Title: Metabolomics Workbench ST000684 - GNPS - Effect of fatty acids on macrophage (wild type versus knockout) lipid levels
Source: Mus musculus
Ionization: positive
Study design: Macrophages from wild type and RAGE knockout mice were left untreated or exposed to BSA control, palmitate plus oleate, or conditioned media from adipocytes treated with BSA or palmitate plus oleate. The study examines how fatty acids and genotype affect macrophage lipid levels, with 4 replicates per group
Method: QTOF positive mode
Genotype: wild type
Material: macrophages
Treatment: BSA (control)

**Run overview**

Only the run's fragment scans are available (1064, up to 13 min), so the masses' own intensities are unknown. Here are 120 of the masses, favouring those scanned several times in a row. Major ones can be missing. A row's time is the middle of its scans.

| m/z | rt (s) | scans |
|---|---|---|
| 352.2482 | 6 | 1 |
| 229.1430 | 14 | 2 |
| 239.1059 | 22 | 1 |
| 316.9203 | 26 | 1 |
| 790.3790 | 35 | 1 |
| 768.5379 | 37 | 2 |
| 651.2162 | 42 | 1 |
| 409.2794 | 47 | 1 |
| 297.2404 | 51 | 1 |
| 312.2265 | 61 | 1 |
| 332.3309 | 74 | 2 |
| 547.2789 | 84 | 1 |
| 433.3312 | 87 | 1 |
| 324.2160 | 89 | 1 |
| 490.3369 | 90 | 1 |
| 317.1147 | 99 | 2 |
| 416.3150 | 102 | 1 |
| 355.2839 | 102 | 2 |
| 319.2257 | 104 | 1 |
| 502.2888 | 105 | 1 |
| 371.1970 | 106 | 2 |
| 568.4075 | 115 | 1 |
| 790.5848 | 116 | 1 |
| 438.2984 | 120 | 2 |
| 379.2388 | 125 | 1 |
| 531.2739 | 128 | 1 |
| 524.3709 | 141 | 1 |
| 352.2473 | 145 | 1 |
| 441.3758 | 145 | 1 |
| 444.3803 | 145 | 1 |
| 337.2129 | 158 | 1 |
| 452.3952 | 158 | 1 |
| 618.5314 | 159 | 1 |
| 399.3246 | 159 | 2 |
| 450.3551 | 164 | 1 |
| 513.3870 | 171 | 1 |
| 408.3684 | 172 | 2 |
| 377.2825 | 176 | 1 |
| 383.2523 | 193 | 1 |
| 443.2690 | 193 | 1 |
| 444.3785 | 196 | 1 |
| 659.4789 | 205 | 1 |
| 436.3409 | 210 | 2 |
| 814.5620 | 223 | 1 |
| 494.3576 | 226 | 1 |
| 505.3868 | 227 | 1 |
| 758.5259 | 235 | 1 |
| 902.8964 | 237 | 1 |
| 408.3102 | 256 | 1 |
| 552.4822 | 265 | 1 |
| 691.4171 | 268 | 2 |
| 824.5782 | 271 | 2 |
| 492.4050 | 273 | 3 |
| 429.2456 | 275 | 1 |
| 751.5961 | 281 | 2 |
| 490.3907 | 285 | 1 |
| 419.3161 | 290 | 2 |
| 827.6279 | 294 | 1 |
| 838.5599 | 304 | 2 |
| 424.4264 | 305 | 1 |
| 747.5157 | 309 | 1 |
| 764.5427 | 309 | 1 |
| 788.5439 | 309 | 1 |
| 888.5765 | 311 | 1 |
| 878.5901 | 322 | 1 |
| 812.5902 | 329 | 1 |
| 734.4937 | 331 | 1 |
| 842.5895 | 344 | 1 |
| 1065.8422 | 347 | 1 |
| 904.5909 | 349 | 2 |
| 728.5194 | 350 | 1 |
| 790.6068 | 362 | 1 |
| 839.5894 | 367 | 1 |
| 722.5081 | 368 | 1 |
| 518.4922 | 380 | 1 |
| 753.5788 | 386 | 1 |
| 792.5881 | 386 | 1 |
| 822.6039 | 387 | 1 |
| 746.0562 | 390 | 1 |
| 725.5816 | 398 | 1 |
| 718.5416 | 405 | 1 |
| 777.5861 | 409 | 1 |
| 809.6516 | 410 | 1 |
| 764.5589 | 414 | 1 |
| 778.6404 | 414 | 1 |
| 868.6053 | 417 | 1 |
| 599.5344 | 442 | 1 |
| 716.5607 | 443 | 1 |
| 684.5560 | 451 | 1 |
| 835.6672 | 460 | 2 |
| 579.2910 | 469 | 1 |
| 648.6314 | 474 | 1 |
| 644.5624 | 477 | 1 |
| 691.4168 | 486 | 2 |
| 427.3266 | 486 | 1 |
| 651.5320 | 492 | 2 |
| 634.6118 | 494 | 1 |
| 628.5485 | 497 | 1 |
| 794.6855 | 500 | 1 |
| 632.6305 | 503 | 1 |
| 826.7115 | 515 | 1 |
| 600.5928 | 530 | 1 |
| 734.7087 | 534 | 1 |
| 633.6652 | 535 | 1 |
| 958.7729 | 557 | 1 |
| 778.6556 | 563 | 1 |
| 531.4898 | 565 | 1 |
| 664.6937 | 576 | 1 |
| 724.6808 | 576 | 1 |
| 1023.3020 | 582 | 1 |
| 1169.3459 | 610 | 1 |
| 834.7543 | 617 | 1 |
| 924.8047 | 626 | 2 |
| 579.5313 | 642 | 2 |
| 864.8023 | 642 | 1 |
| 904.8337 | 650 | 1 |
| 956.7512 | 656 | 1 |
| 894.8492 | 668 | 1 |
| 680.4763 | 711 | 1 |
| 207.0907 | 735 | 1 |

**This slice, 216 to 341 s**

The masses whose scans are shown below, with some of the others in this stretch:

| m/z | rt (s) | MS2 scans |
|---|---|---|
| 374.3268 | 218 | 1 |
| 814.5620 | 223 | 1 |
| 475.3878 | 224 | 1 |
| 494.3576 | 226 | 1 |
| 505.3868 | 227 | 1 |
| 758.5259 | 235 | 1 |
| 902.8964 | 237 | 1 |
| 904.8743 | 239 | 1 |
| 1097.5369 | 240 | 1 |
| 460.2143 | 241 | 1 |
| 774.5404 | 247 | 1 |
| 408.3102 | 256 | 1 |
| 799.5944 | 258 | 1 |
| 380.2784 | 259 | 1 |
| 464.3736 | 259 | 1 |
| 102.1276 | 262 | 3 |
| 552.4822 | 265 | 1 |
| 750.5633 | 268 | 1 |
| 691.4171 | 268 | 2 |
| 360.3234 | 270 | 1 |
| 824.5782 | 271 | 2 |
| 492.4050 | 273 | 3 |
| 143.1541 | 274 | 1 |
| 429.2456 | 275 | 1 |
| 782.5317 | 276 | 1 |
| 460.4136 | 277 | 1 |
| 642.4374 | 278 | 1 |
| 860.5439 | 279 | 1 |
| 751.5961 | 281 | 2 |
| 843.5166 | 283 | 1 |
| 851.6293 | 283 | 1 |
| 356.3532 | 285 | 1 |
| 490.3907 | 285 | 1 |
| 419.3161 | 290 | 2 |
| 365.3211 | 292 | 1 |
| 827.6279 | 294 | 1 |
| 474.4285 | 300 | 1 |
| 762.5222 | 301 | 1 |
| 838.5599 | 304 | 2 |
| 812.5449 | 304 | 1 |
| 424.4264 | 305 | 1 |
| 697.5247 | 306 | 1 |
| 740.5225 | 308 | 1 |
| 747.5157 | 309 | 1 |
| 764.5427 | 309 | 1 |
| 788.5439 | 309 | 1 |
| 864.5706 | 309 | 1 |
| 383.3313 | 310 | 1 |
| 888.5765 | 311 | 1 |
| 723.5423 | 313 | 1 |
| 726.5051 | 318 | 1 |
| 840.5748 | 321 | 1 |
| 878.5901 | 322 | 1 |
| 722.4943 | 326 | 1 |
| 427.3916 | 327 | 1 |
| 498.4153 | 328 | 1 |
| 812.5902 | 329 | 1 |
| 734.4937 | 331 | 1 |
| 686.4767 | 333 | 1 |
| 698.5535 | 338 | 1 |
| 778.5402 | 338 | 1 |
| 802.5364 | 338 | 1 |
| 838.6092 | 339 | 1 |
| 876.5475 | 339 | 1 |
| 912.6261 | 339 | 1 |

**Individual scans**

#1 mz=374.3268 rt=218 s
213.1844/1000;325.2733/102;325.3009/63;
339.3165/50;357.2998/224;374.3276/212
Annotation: Ion C21H44NO4+, likely [M+NH4]+ of C21H40O4; structure open. Class: Fatty Acyls.
Structure candidates for C21H40O4 [M+NH4]+, most likely first: 41% CCCCC(CC)C(=O)OCC(C)(C)COC(=O)C(CC)CCCC; 12% 5-(2-ethylhexanoyloxy)pentyl 2-ethylhexanoate, CCCCC(CC)C(=O)OCCCCCOC(=O)C(CC)CCCC; 5% [4-(2-ethylhexanoyloxy)-3-methylbutyl] 2-ethylhexanoate, CCCCC(CC)C(=O)OCCC(C)COC(=O)C(CC)CCCC; 4% 1-(2-ethylhexanoyloxy)pentyl 2-ethylhexanoate, CCCCC(OC(=O)C(CC)CCCC)OC(=O)C(CC)CCCC; 38% something else
Peak assignments: 213.1844 C13H25O2+; 325.2733 C20H37O3+; 357.2998 C21H41O4+ (loss of NH3); 374.3276 C21H44NO4+ (precursor)

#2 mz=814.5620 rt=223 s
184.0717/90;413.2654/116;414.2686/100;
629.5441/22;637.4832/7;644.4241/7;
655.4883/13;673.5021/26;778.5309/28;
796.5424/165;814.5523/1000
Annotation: Ion C44H81NO10P+, likely [M+H]+ of C44H80NO10P; structure open. Class: Glycerophospholipids. This scan alone may not settle the call.
Peak assignments: 637.4832 C41H65O5+; 644.4241 C34H63NO8P+; 796.5424 C44H79NO9P+ (loss of H2O); 814.5523 C44H81NO10P+ (precursor)

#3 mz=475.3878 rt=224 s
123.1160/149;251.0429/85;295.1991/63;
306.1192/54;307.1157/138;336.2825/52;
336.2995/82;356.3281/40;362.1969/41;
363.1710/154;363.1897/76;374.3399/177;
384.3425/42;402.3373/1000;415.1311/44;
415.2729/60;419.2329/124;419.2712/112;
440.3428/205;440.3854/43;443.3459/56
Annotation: Small ions: 123.1160 C9H15+. Ranked ion formulas (unconfirmed): C29H51N2O3+ 0.12.

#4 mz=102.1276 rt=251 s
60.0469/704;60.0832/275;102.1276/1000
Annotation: Ion formula probably C6H16N+.

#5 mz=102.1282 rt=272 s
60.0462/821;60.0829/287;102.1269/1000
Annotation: Ion formula probably C6H16N+. Much of the strong signal is not assigned to this ion.

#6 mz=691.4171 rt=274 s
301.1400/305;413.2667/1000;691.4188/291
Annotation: Ion formula probably C40H60NaO8+.
Peak assignments: 301.1400 C16H22NaO4+; 691.4188 C40H60NaO8+ (precursor)

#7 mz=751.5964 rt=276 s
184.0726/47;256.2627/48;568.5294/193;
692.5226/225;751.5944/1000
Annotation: A weak lead: SM 35:0;O4, C40H83N2O8P, [M+H]+.
Peak assignments: 184.0726 C5H15NO4P+; 256.2627 C16H34NO+; 568.5294 C35H70NO4+; 692.5226 C37H75NO8P+ (loss of C3H9N); 751.5944 C40H84N2O8P+ (precursor)

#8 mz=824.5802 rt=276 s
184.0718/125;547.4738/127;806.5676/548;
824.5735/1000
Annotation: Probably PC 38:5;O, C46H82NO9P, as [M+H]+.
Peak assignments: 806.5676 C46H81NO8P+ (loss of H2O); 824.5735 C46H83NO9P+ (precursor)

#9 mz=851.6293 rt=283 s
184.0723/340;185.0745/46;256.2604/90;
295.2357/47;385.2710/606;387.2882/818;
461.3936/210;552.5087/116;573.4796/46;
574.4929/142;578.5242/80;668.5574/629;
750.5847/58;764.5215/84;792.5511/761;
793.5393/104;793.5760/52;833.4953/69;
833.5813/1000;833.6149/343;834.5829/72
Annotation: Ion formula probably C46H89N2NaO8P+. This scan alone may not settle the call.
Peak assignments: 552.5087 C36H67NNaO+; 574.4929 C33H69NO4P+; 764.5215 C41H76NNaO8P+ (loss of C5H13N); 792.5511 C43H80NNaO8P+ (loss of C3H9N); 833.6149 C46H87N2NaO7P+ (loss of H2O)

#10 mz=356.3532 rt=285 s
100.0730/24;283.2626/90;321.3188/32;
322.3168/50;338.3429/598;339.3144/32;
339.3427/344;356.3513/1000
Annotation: Composition C22H46NO2+; not identified further.
Structure candidates for C22H45NO2 [M+H]+, most likely first: 10% 2-(diethylamino)ethyl hexadecanoate, CCCCCCCCCCCCCCCC(=O)OCCN(CC)CC; 90% something else
Peak assignments: 283.2626 C18H35O2+ (loss of C4H11N); 338.3429 C22H44NO+ (loss of H2O); 356.3513 C22H46NO2+ (precursor)

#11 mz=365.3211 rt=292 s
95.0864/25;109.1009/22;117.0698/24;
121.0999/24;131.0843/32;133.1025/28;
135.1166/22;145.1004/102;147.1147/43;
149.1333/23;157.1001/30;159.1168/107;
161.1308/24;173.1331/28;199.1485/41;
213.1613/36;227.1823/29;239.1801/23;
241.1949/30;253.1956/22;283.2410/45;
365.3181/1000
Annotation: Composition C27H41+; not identified further. Class: Steroids and steroid derivatives.
Structure candidates for C27H44O2 [M+H-2H2O]+, most likely first: 9% CC(C)=CCCC(C)C1CCC2C3C(O)C=C4CC(O)CCC4(C)C3CCC12C; 4% cholesta-5,7-dien-3beta,25-diol, CC(CCCC(C)(C)O)C1CCC2C3=CC=C4CC(O)CCC4(C)C3CCC21C; 87% something else
Peak assignments: 109.1009 C8H13+; 117.0698 C9H9+; 121.0999 C9H13+; 131.0843 C10H11+; 135.1166 C10H15+; 145.1004 C11H13+; 157.1001 C12H13+; 159.1168 C12H15+; 173.1331 C13H17+; 199.1485 C15H19+; 239.1801 C18H23+; 241.1949 C18H25+; 253.1956 C19H25+; 283.2410 C21H31+ (loss of C6H10); 365.3181 C27H41+ (precursor)

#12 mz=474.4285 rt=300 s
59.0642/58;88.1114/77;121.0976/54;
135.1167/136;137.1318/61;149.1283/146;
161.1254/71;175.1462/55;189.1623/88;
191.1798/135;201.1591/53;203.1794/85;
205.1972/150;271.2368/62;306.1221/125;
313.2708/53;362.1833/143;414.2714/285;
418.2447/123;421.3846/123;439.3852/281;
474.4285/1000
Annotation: Small ions: 137.1318 C10H17+, 135.1167 C10H15+, 88.1114 C5H14N+.

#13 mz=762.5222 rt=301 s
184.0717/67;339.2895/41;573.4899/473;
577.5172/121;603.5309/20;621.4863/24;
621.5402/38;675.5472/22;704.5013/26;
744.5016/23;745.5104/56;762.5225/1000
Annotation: Composition C40H77NO10P+; not identified further. Class: Glycerophospholipids.
Peak assignments: 339.2895 C21H39O3+; 577.5172 C37H69O4+; 603.5309 C39H71O4+; 621.5402 C39H73O5+; 762.5225 C40H77NO10P+ (precursor)

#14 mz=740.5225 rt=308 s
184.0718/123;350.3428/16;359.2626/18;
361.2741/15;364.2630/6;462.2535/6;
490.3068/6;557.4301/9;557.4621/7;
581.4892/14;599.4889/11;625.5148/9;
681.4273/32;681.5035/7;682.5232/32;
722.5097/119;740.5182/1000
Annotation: Ion formula probably C41H75NO8P+. Class: Glycerophospholipids.
Peak assignments: 184.0718 C5H15NO4P+; 350.3428 C23H44NO+; 361.2741 C23H37O3+; 364.2630 C25H34NO+; 557.4301 C32H62O5P+; 722.5097 C41H73NO7P+ (loss of H2O); 740.5182 C41H75NO8P+ (precursor)

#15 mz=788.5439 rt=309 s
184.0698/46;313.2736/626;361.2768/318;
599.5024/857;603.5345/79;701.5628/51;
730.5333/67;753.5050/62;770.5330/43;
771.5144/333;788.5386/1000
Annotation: Composition C42H79NO10P+; not identified further. Class: Glycerophospholipids.
Peak assignments: 313.2736 C19H37O3+; 361.2768 C26H35N+•; 599.5024 C39H67O4+; 603.5345 C39H71O4+; 730.5333 C40H77NO8P+ (loss of C2H2O2); 753.5050 C42H74O9P+ (loss of H2O + NH3); 770.5330 C42H77NO9P+ (loss of H2O); 771.5144 C42H76O10P+ (loss of NH3); 788.5386 C42H79NO10P+ (precursor)

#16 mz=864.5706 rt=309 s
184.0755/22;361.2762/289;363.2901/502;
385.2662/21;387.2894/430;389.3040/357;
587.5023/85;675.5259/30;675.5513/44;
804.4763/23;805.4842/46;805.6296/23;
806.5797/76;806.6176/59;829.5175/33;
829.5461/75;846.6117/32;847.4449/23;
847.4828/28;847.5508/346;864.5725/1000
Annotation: Composition C48H83NO10P+; not identified further. Class: Glycerophospholipids.
Peak assignments: 184.0755 C12H10NO+; 361.2762 C26H35N+•; 363.2901 C23H39O3+; 387.2894 C25H39O3+; 389.3040 C25H41O3+; 587.5023 C38H67O4+; 675.5513 C42H75O6+; 847.5508 C48H80O10P+ (loss of NH3); 864.5725 C48H83NO10P+ (precursor)

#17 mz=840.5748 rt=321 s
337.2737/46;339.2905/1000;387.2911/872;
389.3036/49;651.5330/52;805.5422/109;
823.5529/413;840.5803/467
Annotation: Composition C46H83NO10P+; not identified further. Class: Glycerophospholipids.
Peak assignments: 337.2737 C21H37O3+; 389.3036 C25H41O3+; 840.5803 C46H83NO10P+ (precursor)

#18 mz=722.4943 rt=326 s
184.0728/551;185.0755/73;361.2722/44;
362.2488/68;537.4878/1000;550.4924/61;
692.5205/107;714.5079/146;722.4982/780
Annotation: Fragments are those of a phosphatidylserine. Mass fits PS 31:0, C37H72NO10P, as [M+H]+. Sum composition; the individual chains are not resolved.
Peak assignments: 361.2722 C23H37O3+; 362.2488 C25H32NO+; 537.4878 C34H65O4+; 550.4924 C31H69NO4P+; 722.4982 C37H73NO10P+ (precursor)

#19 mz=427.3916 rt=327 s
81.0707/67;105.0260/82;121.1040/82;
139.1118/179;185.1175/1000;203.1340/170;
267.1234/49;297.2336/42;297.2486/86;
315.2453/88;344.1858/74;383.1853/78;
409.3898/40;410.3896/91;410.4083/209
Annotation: Small ions: 139.1118 C9H15O+. Ranked ion formulas (unconfirmed): C25H51N2O3+ 0.08.

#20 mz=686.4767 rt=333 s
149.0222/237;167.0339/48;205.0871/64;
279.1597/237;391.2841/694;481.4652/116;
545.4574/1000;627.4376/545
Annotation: Level 3: PE 32:3 | C37H68NO8P | [M+H]+. Sum composition; the individual chains are not resolved.
Peak assignments: 149.0222 C8H5O3+; 167.0339 C8H7O4+; 279.1597 C16H23O4+; 391.2841 C24H39O4+; 481.4652 C34H59N+•; 545.4574 C35H61O4+; 627.4376 C35H64O7P+ (loss of C2H5NO)

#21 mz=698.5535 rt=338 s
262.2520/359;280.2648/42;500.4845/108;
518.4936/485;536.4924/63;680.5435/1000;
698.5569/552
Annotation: A weak lead: HexCer 34:2;O2, C40H75NO8, [M+H]+.
Peak assignments: 262.2520 C18H32N+; 518.4936 C34H64NO2+; 680.5435 C40H74NO7+ (loss of H2O); 698.5569 C40H76NO8+ (precursor)

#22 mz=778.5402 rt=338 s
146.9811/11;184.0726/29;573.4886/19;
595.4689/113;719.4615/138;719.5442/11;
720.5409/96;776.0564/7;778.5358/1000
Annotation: Probably PC 36:6, C44H76NO8P, as [M+H]+.
Peak assignments: 184.0726 C5H15NO4P+; 573.4886 C37H65O4+; 719.4615 C41H68O8P+ (loss of C3H9N); 778.5358 C44H77NO8P+ (precursor)

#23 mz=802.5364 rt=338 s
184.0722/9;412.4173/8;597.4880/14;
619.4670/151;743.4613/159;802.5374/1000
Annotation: Probably PC 36:5, C44H78NO8P, as [M+Na]+.
Peak assignments: 597.4880 C39H65O4+; 743.4613 C41H69NaO8P+ (loss of C3H9N); 802.5374 C44H78NNaO8P+ (precursor)

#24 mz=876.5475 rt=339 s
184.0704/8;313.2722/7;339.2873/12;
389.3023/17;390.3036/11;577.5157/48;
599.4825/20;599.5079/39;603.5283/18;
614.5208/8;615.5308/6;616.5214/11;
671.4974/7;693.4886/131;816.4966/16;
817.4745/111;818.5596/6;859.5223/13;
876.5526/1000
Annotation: Ion C50H80NNaO8P+, likely [M+Na]+ of C50H80NO8P; structure open. Class: Glycerophospholipids.
Peak assignments: 313.2722 C19H37O3+; 693.4886 C47H65O4+; 816.4966 C47H72NNaO7P+ (loss of C3H8O); 817.4745 C47H71NaO8P+ (loss of C3H9N); 859.5223 C50H77NaO8P+ (loss of NH3); 876.5526 C50H80NNaO8P+ (precursor)

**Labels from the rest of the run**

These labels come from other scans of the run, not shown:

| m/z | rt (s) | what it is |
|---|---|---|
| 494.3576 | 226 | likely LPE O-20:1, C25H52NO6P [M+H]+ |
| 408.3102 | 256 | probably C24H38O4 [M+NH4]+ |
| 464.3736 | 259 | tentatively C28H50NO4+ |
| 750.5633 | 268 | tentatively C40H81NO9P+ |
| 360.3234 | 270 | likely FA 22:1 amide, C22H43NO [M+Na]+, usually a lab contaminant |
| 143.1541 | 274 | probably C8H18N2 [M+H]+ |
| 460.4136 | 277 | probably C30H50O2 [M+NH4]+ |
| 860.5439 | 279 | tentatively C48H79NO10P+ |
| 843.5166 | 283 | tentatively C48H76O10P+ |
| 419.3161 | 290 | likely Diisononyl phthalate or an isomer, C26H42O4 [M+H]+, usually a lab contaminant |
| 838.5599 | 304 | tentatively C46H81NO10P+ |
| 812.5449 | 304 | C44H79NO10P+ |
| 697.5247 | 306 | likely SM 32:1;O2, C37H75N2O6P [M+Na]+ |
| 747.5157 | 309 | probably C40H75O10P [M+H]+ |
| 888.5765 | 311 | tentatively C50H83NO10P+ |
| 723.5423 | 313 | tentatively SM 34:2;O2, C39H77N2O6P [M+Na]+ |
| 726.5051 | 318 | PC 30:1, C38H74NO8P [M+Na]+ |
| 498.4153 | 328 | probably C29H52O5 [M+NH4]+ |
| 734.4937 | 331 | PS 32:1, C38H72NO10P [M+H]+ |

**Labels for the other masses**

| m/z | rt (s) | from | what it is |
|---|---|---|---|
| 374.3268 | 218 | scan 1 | probably C21H40O4 [M+NH4]+ |
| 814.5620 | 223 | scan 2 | probably C44H80NO10P [M+H]+ |
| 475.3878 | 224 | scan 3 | unknown |
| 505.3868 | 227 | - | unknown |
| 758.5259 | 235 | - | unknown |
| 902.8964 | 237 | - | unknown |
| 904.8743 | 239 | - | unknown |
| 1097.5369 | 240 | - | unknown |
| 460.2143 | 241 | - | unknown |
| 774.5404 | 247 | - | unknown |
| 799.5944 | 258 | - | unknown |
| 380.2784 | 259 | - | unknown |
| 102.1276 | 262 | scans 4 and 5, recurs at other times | tentatively C6H16N+ (perhaps background, or a peak's tail) |
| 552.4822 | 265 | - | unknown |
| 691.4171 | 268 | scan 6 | tentatively C40H60NaO8+ |
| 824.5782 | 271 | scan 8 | likely PC 38:5;O, C46H82NO9P [M+H]+ |
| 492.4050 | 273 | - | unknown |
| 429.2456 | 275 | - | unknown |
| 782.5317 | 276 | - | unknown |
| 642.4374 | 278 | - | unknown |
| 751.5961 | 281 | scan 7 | tentatively SM 35:0;O4, C40H83N2O8P [M+H]+ |
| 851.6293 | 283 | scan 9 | tentatively C46H89N2NaO8P+ |
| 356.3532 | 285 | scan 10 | C22H46NO2+ |
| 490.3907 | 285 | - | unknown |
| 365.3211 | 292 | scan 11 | C27H41+ |
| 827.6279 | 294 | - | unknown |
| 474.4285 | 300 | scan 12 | unknown |
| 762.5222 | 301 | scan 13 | C40H77NO10P+ |
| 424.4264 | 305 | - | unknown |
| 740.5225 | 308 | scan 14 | tentatively C41H75NO8P+ |
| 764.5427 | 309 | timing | probably [M+NH4]+ of the molecule that gives 747.5157 (C40H75O10P) |
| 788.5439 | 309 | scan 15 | C42H79NO10P+ |
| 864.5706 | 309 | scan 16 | C48H83NO10P+ |
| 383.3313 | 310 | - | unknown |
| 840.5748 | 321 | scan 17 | C46H83NO10P+ |
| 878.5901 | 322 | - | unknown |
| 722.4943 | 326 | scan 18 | PS 31:0, C37H72NO10P [M+H]+ |
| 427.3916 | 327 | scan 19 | unknown |
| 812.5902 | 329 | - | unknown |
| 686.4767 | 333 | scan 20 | PE 32:3, C37H68NO8P [M+H]+ |
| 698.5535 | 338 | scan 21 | tentatively HexCer 34:2;O2, C40H75NO8 [M+H]+ |
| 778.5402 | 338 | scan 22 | likely PC 36:6, C44H76NO8P [M+H]+ |
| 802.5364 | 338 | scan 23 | likely PC 36:5, C44H78NO8P [M+Na]+ |
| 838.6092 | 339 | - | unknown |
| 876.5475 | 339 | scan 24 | probably C50H80NO8P [M+Na]+ |
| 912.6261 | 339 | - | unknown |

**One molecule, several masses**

- At 309 s, 2 masses probably come from one molecule, C40H75O10P: 747.5157 [M+H]+ and 764.5427 [M+NH4]+.